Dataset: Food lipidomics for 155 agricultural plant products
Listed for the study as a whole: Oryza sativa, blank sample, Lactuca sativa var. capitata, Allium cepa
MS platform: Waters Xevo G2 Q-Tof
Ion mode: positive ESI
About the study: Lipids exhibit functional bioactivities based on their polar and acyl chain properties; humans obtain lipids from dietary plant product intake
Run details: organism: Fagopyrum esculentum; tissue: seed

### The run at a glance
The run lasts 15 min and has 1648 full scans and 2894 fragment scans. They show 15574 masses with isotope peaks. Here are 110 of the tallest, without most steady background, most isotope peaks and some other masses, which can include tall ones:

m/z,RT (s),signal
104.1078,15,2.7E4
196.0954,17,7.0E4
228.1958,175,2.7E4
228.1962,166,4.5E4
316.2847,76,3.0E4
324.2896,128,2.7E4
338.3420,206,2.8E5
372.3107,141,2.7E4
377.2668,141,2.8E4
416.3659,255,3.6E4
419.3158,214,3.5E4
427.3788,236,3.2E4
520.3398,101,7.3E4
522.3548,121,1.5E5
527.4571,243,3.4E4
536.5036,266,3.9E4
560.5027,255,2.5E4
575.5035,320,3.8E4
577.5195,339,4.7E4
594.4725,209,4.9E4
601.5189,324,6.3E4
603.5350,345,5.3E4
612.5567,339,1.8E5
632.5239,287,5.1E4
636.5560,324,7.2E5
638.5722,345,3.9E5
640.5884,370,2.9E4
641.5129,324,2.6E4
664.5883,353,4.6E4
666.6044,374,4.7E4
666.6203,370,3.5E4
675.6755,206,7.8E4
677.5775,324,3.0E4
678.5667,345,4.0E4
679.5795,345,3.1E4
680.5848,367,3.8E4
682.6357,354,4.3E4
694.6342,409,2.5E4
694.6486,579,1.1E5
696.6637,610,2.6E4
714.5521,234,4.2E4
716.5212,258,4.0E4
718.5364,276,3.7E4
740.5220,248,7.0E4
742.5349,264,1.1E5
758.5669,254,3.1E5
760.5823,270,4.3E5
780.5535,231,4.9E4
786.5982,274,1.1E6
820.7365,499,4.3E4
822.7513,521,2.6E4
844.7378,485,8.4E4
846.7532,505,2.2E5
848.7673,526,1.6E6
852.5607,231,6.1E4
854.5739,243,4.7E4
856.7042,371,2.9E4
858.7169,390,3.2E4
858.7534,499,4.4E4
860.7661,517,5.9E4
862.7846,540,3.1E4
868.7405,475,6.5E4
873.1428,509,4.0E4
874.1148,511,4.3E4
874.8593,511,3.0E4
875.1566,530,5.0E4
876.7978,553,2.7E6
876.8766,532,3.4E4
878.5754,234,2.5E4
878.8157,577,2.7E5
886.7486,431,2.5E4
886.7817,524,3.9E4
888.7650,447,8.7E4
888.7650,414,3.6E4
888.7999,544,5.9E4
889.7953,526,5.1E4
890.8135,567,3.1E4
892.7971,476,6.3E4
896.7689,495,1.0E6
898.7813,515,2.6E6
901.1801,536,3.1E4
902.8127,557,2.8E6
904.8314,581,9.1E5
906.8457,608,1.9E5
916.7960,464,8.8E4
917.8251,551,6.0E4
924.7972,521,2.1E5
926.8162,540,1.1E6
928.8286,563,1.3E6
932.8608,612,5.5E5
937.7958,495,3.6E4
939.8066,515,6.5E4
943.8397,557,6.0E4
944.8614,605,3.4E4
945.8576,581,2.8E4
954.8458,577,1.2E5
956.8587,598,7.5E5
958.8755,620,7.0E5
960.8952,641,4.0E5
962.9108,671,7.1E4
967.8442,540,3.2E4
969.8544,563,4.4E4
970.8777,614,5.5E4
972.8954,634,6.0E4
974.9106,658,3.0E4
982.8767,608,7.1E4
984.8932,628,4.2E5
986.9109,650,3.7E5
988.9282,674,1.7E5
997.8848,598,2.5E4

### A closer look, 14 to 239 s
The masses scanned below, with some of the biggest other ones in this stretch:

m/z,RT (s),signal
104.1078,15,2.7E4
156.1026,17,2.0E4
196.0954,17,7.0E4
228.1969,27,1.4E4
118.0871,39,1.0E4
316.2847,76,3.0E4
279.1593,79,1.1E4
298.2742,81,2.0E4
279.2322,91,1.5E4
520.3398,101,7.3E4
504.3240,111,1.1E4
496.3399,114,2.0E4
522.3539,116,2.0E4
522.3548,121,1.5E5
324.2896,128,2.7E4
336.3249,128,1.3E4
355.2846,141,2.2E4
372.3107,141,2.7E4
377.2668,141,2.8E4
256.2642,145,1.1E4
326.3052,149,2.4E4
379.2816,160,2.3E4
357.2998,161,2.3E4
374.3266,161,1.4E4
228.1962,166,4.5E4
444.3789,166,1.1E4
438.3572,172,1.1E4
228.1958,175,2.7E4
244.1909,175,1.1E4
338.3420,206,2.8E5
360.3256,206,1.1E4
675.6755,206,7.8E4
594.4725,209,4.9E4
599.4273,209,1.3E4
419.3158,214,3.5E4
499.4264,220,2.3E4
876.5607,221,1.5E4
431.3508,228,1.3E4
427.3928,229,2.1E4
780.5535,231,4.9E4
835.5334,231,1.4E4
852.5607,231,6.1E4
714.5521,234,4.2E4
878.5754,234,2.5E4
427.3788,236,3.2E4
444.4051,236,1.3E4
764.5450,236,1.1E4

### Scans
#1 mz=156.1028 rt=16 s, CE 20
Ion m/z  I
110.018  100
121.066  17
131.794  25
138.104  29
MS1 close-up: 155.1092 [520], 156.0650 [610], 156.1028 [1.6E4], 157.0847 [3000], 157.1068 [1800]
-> Ion formula probably C8H14NO2+. This scan alone may not settle the call. Some main peaks are unassigned, so the spectrum may be mixed.

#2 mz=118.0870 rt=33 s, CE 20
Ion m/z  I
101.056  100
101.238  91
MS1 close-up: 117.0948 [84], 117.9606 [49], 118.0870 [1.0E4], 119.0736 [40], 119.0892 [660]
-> Ion formula probably C5H12NO2+. May be an in-source fragment. Some main peaks are unassigned, so the spectrum may be mixed.

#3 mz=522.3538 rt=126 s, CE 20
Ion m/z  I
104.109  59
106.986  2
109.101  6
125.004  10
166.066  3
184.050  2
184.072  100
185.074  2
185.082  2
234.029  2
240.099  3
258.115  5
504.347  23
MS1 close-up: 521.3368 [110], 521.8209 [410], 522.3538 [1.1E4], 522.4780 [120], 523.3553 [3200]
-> Composition C26H53NO7P+; not identified further. Likely class: Glycerophospholipids.
Fragment ions:
  504.347 C26H51NO6P+ (loss of H2O)
  184.072 C5H15NO4P+
  109.101 C8H13+

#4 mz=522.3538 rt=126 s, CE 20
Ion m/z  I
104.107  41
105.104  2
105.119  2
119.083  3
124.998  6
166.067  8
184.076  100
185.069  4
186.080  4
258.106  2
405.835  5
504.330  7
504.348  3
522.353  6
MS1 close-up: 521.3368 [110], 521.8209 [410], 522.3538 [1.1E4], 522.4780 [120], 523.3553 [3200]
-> C26H52NO7P, [M+H]+: LPC 18:1 or an isomer (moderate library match). Class: lysophosphatidylcholine.
Fragment ions:
  522.353 C26H53NO7P+ (precursor)
  504.348 C26H51NO6P+ (loss of H2O)
  184.076 C12H10NO+
  166.067 C12H8N+
  104.107 C5H14NO+

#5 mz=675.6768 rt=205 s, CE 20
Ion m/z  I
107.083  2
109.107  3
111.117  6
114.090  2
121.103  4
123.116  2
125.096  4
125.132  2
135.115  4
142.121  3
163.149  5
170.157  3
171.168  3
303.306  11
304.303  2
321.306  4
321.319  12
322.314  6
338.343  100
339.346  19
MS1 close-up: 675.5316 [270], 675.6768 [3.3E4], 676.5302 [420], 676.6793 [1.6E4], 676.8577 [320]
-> Composition C44H87N2O2+; not identified further. Likely class: Fatty Acyls.
Fragment ions:
  338.343 C22H44NO+
  322.314 C21H40NO+
  303.306 C22H39+
  163.149 C12H19+
  125.096 C8H13O+
  111.117 C8H15+

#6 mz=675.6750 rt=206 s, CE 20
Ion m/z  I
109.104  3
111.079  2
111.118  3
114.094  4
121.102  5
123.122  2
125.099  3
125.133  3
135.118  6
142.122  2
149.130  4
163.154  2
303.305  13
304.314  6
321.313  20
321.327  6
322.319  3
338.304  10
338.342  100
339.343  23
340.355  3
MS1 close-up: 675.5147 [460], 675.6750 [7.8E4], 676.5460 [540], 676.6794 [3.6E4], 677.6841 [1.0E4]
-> Composition C44H87N2O2+; not identified further. Likely class: Fatty Acyls.
Fragment ions:
  338.342 C22H44NO+
  338.304 C21H40NO2+
  321.327 C21H41N2+
  321.313 C22H41O+
  303.305 C22H39+
  135.118 C10H15+
  121.102 C9H13+

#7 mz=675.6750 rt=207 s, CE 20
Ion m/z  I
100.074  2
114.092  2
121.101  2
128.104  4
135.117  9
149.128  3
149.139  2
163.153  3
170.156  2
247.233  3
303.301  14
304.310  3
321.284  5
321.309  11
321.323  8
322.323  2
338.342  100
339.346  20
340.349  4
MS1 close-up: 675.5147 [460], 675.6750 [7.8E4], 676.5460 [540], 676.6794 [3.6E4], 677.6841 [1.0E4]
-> Composition C44H87N2O2+; not identified further. Likely class: Fatty Acyls.
Fragment ions:
  338.342 C22H44NO+
  303.301 C17H39N2O2+
  135.117 C10H15+

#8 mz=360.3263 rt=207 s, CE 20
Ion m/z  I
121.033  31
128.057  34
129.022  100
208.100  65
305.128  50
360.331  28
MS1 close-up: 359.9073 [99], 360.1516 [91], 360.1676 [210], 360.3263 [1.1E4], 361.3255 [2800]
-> Ion formula probably C22H43NNaO+. This ion alone may not settle the call. Some main peaks are unassigned, so the spectrum may be mixed.

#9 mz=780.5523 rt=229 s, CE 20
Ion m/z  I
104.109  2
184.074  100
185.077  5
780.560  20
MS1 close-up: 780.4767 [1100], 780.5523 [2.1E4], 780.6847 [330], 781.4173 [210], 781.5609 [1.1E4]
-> PC 36:5, C44H78NO8P, [M+H]+; phosphatidylcholine by its class-specific fragments. Only the total of carbons and double bonds is known.

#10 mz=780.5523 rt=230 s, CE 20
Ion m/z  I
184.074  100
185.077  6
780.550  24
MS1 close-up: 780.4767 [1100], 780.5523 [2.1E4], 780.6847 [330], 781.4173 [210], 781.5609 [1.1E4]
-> Ion C44H79NO8P+, likely [M+H]+ of C44H78NO8P; structure open. Likely class: Glycerophospholipids.

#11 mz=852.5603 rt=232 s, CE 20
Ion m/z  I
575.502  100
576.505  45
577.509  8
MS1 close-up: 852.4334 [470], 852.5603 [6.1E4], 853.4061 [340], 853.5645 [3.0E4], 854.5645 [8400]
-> phosphatidylinositol; PI 34:2; C43H79O13P; [M+NH4]+.
Fragment ions:
  575.502 C37H67O4+

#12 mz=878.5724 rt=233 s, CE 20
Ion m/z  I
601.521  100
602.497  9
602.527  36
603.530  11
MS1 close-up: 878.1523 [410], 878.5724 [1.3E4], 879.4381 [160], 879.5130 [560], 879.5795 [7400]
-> Composition C45H85NO13P+; not identified further. Likely class: Glycerophospholipids.
Fragment ions:
  601.521 C39H69O4+

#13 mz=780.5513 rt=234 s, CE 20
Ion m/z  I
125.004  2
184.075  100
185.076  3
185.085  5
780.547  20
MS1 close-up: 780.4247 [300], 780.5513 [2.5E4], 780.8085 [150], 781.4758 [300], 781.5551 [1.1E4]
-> Fragments are those of a phosphatidylcholine. Mass fits PC 36:5, C44H78NO8P, as [M+H]+.

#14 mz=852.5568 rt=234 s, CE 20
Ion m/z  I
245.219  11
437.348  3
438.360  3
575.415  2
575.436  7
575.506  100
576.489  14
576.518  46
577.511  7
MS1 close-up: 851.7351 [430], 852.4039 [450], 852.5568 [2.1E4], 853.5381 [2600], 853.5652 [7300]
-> Composition C43H83NO13P+; not identified further. Likely class: Glycerophospholipids. This ion alone may not settle the call.
Fragment ions:
  575.506 C37H67O4+

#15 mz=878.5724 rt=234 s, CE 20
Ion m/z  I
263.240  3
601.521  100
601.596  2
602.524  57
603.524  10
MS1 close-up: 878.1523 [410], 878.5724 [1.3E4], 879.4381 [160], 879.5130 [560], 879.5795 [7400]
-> Composition C45H85NO13P+; not identified further. Likely class: Glycerophospholipids.
Fragment ions:
  601.521 C39H69O4+

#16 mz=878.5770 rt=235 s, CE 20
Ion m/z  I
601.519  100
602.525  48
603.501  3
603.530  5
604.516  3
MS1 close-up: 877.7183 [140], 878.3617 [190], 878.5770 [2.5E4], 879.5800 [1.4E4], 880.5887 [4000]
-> Composition C45H85NO13P+; not identified further. Likely class: Glycerophospholipids.
Fragment ions:
  601.519 C39H69O4+

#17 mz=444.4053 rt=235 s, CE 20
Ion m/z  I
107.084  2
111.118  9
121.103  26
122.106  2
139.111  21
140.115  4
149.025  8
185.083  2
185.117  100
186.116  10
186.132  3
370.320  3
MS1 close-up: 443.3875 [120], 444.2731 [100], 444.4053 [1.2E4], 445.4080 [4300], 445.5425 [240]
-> Ion C26H54NO4+, likely [M+NH4]+ of C26H50O4; structure open. Likely class: Fatty Acyls.
Fragment ions:
  185.117 C10H17O3+
  139.111 C9H15O+
  111.118 C8H15+

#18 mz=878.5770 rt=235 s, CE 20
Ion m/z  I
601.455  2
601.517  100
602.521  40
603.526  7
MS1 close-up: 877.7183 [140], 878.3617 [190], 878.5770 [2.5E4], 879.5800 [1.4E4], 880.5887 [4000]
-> PI 36:3, C45H81O13P, [M+NH4]+; phosphatidylinositol by its class-specific fragments.

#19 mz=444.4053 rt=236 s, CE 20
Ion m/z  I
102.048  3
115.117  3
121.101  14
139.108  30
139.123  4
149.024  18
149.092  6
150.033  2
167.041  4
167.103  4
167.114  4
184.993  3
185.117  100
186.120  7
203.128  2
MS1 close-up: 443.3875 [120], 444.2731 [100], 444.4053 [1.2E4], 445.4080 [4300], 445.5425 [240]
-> Ion C26H54NO4+, likely [M+NH4]+ of C26H50O4; structure open. Likely class: Fatty Acyls.
Fragment ions:
  185.117 C10H17O3+
  121.101 C9H13+

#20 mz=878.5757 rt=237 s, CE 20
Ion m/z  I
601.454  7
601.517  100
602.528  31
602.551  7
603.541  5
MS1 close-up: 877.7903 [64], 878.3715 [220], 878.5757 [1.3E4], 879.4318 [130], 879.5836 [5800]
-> Composition C45H85NO13P+; not identified further. Likely class: Glycerophospholipids.
Fragment ions:
  602.551 C39H72NO3+
  601.517 C39H69O4+

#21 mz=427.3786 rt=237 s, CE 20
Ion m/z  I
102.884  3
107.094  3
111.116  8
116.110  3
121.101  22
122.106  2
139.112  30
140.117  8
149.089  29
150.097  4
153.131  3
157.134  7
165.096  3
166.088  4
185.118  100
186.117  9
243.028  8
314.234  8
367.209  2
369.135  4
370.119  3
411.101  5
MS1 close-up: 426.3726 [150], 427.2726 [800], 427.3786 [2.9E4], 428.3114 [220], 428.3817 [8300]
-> Comes out with scan 17, and the two masses fit one molecule, C26H50O4, as [M+NH4]+ there and [M+H]+ here. So this ion is probably C26H51O4+.
Fragment ions:
  185.118 C10H17O3+
  139.112 C9H15O+
  121.101 C9H13+
  111.116 C8H15+
Ranked candidates for C26H50O4 [M+H]+:
  bis (2ethylhexyl) sebacate, CCCCC(CC)COC(=O)CCCCCCCCC(=O)OCC(CC)CCCC, p=0.08
  Dioctyl sebacate, CCCCCCCCOC(=O)CCCCCCCCC(=O)OCCCCCCCC, p=0.05
  something else, p=0.87

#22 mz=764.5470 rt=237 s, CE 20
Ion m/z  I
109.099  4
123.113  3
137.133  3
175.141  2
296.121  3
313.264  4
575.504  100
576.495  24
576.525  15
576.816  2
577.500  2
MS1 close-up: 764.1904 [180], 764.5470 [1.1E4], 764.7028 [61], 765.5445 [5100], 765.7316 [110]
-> Composition C40H79NO10P+; not identified further. Likely class: Glycerophospholipids.
Fragment ions:
  576.495 C36H66NO4+
  575.504 C37H67O4+

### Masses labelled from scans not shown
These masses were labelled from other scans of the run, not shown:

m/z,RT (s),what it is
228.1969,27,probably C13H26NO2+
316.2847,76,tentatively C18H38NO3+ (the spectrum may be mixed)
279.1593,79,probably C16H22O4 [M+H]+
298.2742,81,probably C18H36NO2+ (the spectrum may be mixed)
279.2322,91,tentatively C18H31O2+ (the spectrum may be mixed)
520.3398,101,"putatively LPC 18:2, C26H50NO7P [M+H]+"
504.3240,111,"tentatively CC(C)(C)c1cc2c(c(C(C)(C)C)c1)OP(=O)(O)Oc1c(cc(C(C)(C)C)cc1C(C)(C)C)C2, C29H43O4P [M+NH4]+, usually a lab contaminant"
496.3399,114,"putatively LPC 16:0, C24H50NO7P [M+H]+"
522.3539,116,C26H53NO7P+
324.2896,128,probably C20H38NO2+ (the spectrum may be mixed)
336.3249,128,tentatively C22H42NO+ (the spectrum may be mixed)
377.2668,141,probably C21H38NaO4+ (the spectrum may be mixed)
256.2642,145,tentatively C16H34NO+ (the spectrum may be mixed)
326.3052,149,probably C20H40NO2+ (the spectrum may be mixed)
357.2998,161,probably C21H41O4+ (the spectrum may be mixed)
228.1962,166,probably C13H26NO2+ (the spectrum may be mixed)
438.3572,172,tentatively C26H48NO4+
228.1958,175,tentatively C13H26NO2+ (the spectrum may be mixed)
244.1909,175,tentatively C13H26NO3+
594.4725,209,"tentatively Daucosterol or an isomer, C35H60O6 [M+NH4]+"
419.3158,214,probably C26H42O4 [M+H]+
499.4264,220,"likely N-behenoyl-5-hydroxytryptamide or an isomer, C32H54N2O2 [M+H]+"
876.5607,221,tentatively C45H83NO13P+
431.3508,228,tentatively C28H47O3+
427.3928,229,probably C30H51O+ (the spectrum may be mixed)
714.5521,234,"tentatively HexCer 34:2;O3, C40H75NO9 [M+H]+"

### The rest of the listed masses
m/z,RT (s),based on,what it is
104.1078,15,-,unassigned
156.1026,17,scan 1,tentatively C8H14NO2+ (the spectrum may be mixed)
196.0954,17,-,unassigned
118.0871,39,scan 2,tentatively C5H12NO2+ (the spectrum may be mixed)
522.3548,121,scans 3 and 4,"tentatively LPC 18:1 or an isomer, C26H52NO7P [M+H]+"
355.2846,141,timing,probably [M+H]+ of the molecule that gives 377.2668 (C21H38O4)
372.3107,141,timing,probably [M+NH4]+ of the molecule that gives 377.2668 (C21H38O4)
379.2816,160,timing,probably [M+Na]+ of the molecule that gives 357.2998 (C21H40O4)
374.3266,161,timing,probably [M+NH4]+ of the molecule that gives 357.2998 (C21H40O4)
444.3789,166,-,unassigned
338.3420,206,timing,probably [M+H]+ of the molecule that gives 360.3256 (tentatively C22H43NO)
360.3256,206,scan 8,"tentatively C22H43NNaO+ (the spectrum may be mixed), which with 338.3420 and 675.6755 fits [M+Na]+ of C22H43NO"
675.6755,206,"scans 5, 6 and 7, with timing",probably [2M+H]+ of the molecule that gives 360.3256 (tentatively C22H43NO)
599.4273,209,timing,probably [M+Na]+ of the molecule that gives 594.4725 (tentatively Daucosterol or an isomer)
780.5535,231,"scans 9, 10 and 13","PC 36:5, C44H78NO8P [M+H]+"
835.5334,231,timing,probably [M+H]+ of the molecule that gives 852.5607 (PI 34:2)
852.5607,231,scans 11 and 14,"PI 34:2, C43H79O13P [M+NH4]+"
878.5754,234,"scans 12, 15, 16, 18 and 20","PI 36:3, C45H81O13P [M+NH4]+"
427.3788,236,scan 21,probably C26H50O4 [M+H]+
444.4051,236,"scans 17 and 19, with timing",probably [M+NH4]+ of the molecule that gives 427.3788 (C26H50O4)
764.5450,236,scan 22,C40H79NO10P+

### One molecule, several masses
- At 141 s, 3 masses probably come from one molecule, C21H38O4: 377.2668 [M+Na]+, 355.2846 [M+H]+ and 372.3107 [M+NH4]+.
- At 161 s, 3 masses probably come from one molecule, C21H40O4: 357.2998 [M+H]+, 379.2816 [M+Na]+ and 374.3266 [M+NH4]+.
- At 206 s, 3 masses probably come from one molecule, C22H43NO: 360.3256 [M+Na]+, 338.3420 [M+H]+ and 675.6755 [2M+H]+.
- At 209 s, 2 masses probably come from one molecule, tentatively Daucosterol or an isomer (C35H60O6): 594.4725 [M+NH4]+ and 599.4273 [M+Na]+.
- At 231 s, 2 masses probably come from one molecule, PI 34:2 (C43H79O13P): 852.5607 [M+NH4]+ and 835.5334 [M+H]+.
- At 236 s, 2 masses probably come from one molecule, C26H50O4: 427.3788 [M+H]+ and 444.4051 [M+NH4]+.